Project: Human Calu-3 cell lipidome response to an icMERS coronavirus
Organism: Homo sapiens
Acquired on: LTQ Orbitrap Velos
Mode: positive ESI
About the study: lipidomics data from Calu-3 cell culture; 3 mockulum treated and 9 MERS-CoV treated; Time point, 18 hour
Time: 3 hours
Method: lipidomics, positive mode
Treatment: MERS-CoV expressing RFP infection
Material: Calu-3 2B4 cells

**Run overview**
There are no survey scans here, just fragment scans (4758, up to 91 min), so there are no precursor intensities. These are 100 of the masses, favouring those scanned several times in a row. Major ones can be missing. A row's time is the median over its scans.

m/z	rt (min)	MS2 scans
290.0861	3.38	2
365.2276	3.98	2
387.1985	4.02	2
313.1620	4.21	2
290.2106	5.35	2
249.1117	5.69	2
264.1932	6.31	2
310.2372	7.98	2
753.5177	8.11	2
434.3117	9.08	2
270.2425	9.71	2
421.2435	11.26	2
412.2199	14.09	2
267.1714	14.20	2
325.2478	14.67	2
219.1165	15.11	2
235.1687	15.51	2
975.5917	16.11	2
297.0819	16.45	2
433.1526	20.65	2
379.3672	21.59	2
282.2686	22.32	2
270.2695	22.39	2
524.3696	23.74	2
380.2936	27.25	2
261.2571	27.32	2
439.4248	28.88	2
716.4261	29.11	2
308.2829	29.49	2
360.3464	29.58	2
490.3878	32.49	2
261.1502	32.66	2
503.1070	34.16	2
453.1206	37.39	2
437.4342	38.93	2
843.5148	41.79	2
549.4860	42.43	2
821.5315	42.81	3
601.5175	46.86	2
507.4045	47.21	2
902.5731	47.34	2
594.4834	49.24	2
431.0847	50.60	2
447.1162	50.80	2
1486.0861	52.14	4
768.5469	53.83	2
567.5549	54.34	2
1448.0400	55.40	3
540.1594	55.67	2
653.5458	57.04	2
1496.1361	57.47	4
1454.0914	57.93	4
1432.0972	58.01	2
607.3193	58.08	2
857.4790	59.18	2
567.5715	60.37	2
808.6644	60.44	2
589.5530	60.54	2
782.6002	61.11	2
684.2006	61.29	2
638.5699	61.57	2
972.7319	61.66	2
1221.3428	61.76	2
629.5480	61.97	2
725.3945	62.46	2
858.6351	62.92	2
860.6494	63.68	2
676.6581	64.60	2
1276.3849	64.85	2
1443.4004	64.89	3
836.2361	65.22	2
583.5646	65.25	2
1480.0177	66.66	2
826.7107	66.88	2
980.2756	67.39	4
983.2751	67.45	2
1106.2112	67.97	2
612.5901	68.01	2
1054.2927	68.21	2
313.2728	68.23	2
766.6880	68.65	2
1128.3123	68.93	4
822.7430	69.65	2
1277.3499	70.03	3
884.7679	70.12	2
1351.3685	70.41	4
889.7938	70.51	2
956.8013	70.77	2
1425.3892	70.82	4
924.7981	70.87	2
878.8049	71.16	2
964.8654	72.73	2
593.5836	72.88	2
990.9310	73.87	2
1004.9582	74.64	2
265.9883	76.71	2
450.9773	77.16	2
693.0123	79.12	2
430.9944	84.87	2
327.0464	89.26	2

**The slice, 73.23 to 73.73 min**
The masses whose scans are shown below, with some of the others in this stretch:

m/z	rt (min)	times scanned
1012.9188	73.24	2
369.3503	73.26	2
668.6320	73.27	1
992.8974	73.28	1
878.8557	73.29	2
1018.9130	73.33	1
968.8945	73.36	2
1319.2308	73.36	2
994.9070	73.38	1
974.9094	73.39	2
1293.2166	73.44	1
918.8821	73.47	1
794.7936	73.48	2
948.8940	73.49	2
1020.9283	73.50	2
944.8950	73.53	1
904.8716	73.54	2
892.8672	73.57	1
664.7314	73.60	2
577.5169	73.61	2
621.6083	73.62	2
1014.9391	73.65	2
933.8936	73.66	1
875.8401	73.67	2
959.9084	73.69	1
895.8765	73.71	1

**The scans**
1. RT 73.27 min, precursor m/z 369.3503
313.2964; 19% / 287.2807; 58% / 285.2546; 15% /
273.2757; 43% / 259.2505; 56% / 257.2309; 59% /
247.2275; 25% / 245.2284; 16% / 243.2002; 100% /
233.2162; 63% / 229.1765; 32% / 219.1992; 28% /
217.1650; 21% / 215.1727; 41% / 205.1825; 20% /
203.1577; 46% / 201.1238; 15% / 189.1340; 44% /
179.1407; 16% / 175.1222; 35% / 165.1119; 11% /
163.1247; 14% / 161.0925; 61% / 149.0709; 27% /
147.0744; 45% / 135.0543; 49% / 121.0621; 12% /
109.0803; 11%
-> Composition C27H45+; not identified further. This scan alone may not settle the call. Some main peaks are unassigned, so the spectrum may be mixed.

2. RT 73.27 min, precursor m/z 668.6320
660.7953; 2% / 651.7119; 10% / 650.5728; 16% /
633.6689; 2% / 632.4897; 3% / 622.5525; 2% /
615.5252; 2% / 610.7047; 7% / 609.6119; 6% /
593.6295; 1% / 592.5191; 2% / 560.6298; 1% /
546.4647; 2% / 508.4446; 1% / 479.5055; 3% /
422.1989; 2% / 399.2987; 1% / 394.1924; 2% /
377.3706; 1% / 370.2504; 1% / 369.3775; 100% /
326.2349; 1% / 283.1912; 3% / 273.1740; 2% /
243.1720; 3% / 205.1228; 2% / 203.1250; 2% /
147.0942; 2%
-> Composition C45H82NO2+; not identified further. This scan alone may not settle the call. Some main peaks are unassigned, so the spectrum may be mixed.

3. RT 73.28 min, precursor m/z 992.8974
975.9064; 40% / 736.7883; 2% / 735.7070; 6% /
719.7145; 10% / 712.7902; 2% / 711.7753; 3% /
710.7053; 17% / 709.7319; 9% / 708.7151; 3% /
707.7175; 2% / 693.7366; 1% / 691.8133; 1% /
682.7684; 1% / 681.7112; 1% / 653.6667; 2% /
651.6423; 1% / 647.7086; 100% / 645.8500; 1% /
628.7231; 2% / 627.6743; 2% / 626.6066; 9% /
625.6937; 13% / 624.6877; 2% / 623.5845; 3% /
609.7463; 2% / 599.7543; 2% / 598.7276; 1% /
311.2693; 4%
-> Ion formula probably C65H118NO5+.
Peak assignments:
- 626.6066 = C39H80NO4+
- 647.7086 = C45H91O+
- 710.7053 = C45H92NO4+

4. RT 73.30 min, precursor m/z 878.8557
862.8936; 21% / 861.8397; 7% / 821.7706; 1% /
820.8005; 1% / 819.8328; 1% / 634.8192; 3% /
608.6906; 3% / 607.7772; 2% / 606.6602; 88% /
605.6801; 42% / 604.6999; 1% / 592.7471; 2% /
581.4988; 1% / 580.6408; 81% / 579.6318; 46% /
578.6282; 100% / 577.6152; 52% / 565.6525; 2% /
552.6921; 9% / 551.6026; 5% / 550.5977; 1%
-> Ion formula probably C56H112NO5+. This scan alone may not settle the call.

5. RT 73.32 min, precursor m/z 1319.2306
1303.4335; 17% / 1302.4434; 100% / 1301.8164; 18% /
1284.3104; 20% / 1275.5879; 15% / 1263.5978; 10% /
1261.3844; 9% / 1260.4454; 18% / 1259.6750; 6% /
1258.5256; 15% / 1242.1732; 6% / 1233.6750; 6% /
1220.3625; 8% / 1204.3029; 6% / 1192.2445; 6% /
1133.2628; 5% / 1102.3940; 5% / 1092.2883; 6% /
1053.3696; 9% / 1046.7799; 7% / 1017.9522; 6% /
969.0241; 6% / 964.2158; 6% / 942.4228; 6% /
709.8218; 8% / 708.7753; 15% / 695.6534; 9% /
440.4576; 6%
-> Ion formula probably C90H160NO4+. Another ion of the same compound would help confirm this. Some main peaks are unassigned, so the spectrum may be mixed.

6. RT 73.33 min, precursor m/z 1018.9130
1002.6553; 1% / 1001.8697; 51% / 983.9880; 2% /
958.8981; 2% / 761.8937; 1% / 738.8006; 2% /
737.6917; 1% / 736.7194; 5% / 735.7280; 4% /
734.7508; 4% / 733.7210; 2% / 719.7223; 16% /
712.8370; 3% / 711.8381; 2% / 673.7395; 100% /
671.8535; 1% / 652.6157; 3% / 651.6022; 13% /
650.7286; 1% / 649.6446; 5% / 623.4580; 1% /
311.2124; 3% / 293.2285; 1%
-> Ion formula probably C67H120NO5+. This scan alone may not settle the call.

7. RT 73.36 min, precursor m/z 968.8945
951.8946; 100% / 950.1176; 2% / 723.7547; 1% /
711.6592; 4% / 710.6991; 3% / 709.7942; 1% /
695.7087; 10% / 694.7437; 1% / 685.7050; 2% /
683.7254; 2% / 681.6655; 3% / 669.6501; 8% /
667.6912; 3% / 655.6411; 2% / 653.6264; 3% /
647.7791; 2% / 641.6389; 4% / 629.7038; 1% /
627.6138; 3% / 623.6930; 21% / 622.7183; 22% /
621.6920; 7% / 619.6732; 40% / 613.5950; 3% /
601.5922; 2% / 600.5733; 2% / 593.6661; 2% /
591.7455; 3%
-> Ion formula probably C63H118NO5+. This scan alone may not settle the call.

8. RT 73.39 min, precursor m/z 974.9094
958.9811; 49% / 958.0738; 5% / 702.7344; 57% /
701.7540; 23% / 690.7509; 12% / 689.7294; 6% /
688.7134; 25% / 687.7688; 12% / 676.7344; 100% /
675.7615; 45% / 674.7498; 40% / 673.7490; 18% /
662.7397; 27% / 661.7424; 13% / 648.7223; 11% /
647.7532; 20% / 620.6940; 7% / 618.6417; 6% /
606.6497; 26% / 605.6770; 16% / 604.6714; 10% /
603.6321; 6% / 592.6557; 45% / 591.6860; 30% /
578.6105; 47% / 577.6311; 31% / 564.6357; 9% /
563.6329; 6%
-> Ion formula probably C62H120NO6+.

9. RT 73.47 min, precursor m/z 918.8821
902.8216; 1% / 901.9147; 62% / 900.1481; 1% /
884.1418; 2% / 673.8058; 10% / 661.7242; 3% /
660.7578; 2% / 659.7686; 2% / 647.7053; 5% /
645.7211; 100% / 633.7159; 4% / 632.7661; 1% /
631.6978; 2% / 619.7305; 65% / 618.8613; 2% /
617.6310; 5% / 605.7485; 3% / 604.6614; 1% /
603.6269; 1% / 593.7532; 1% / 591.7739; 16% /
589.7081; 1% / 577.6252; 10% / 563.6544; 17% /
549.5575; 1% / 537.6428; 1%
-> Ion formula probably C59H116NO5+. This scan alone may not settle the call.

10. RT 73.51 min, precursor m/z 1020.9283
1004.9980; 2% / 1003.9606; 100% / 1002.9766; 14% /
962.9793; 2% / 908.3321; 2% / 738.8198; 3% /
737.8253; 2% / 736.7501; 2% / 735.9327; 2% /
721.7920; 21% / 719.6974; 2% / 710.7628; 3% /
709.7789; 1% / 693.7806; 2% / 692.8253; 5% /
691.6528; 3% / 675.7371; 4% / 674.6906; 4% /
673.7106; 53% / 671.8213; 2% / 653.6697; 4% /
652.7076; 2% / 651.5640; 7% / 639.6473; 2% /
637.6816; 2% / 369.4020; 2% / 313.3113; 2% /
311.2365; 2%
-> Ion formula probably C67H122NO5+. This scan alone may not settle the call.

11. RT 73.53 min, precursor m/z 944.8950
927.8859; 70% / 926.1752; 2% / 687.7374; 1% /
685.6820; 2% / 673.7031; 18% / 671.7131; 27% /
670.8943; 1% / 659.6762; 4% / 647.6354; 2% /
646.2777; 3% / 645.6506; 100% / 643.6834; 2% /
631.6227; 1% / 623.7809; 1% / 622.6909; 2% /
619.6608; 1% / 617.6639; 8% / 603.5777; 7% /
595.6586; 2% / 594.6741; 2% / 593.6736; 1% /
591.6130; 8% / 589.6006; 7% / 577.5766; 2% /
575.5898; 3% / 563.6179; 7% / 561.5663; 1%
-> Ion formula probably C61H118NO5+. This scan alone may not settle the call.

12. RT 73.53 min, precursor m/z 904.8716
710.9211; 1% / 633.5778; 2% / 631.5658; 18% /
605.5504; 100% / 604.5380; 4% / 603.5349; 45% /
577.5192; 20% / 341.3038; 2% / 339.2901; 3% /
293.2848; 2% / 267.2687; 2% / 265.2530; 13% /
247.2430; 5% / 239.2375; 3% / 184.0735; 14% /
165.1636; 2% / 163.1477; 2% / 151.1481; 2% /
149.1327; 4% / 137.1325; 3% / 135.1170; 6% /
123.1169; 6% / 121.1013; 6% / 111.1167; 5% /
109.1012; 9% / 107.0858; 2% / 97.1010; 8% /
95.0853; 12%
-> Fragments with one fitting formula: 135.1170 C10H15+, 123.1169 C9H15+, 121.1013 C9H13+, 109.1012 C8H13+, 97.1010 C7H13+, 95.0853 C7H11+.

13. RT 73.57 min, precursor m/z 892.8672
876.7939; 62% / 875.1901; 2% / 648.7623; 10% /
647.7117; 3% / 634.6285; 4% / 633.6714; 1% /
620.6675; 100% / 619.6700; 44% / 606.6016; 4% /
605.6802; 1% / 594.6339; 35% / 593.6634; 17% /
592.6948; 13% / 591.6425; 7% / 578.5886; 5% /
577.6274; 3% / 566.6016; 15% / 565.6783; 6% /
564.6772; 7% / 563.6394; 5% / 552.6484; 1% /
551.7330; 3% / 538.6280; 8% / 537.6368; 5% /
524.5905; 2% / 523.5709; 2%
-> Ion formula probably C57H114NO5+.

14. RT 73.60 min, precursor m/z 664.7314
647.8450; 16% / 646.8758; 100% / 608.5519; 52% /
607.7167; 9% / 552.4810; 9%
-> Reads as inorganic or metal-containing ion.

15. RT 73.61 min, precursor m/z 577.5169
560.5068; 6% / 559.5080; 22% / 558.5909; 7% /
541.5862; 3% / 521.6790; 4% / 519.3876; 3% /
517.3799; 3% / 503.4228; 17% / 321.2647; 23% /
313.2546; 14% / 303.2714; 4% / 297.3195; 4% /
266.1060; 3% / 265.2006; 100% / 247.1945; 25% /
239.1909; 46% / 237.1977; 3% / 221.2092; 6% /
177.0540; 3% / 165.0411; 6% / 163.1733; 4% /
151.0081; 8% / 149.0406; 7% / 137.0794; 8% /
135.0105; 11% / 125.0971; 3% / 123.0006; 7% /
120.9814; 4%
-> Ion formula probably C37H69O4+. This scan alone may not settle the call.

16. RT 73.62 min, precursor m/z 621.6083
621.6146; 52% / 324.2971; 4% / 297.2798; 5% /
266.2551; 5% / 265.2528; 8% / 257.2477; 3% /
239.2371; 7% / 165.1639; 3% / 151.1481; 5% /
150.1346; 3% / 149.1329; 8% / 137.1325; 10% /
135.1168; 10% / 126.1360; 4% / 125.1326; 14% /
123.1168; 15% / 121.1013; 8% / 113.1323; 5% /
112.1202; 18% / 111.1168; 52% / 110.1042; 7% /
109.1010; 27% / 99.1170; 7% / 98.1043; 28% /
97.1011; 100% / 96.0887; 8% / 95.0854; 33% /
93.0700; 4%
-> Fragments with one fitting formula: 149.1329 C11H17+, 137.1325 C10H17+, 135.1168 C10H15+, 125.1326 C9H17+, 123.1168 C9H15+, 121.1013 C9H13+, 113.1323 C8H17+, 111.1168 C8H15+, 109.1010 C8H13+, 99.1170 C7H15+, 97.1011 C7H13+, 95.0854 C7H11+. Ranked ion formulas (unconfirmed): C43H77N2+, score 0.08.

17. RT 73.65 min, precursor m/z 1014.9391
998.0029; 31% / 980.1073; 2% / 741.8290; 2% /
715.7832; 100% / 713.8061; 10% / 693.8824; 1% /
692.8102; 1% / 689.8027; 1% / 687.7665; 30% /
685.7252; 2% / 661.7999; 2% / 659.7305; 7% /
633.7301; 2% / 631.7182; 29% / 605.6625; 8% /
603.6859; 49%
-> Ion formula probably C65H124NO6+. This scan alone may not settle the call.

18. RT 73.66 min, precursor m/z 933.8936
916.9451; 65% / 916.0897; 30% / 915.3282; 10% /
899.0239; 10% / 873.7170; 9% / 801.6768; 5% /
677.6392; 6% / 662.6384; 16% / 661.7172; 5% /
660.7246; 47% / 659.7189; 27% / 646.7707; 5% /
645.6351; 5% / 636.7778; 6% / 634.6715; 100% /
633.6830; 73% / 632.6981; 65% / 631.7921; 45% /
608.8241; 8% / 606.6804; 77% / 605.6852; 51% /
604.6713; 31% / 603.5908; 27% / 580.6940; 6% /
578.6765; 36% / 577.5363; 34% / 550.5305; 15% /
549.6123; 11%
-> Ion formula probably C59H117N2O5+. This scan alone may not settle the call.

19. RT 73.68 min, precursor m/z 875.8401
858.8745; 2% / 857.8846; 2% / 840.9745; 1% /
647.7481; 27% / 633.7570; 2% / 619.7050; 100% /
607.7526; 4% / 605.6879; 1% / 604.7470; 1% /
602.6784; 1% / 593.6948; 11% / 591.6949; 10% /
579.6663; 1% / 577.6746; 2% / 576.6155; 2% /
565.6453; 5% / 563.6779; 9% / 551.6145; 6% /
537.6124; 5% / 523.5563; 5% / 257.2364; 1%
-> Composition C57H111O5+; not identified further. This scan alone may not settle the call. Some main peaks are unassigned, so the spectrum may be mixed.

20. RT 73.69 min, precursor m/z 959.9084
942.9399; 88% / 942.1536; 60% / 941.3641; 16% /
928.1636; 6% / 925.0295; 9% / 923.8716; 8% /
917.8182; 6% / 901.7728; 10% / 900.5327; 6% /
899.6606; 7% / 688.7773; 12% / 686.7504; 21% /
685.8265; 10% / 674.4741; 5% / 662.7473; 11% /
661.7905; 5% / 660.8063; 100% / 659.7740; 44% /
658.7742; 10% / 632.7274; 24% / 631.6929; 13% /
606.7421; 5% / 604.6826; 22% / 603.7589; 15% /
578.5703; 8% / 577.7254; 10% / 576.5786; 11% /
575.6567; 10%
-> Ion formula probably C61H119N2O5+. Another ion of the same compound would help confirm this.

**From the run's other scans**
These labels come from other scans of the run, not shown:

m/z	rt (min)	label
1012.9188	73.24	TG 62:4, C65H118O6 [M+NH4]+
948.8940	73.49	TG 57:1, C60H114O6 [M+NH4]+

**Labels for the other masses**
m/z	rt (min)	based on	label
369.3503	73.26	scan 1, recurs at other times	probably C27H45+ (the spectrum may be mixed) (perhaps background, or a peak's tail)
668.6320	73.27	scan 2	probably C45H82NO2+ (the spectrum may be mixed)
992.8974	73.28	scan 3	tentatively C65H118NO5+
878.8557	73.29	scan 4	tentatively C56H112NO5+
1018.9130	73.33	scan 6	tentatively C67H120NO5+
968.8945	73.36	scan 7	tentatively C63H118NO5+
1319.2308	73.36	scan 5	tentatively C90H160NO4+ (the spectrum may be mixed)
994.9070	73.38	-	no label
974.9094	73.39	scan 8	tentatively C62H120NO6+
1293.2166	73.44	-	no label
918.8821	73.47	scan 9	tentatively C59H116NO5+
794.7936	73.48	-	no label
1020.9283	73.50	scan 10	tentatively C67H122NO5+
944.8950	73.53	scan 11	tentatively C61H118NO5+
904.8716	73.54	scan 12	no label
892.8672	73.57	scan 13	tentatively C57H114NO5+
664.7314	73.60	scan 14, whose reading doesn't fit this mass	no label
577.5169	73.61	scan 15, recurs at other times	tentatively C37H69O4+ (perhaps background, or a peak's tail)
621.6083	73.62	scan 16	no label
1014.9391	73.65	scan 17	tentatively C65H124NO6+
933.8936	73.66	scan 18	tentatively C59H117N2O5+
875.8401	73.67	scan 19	probably C57H111O5+ (the spectrum may be mixed)
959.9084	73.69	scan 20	tentatively C61H119N2O5+
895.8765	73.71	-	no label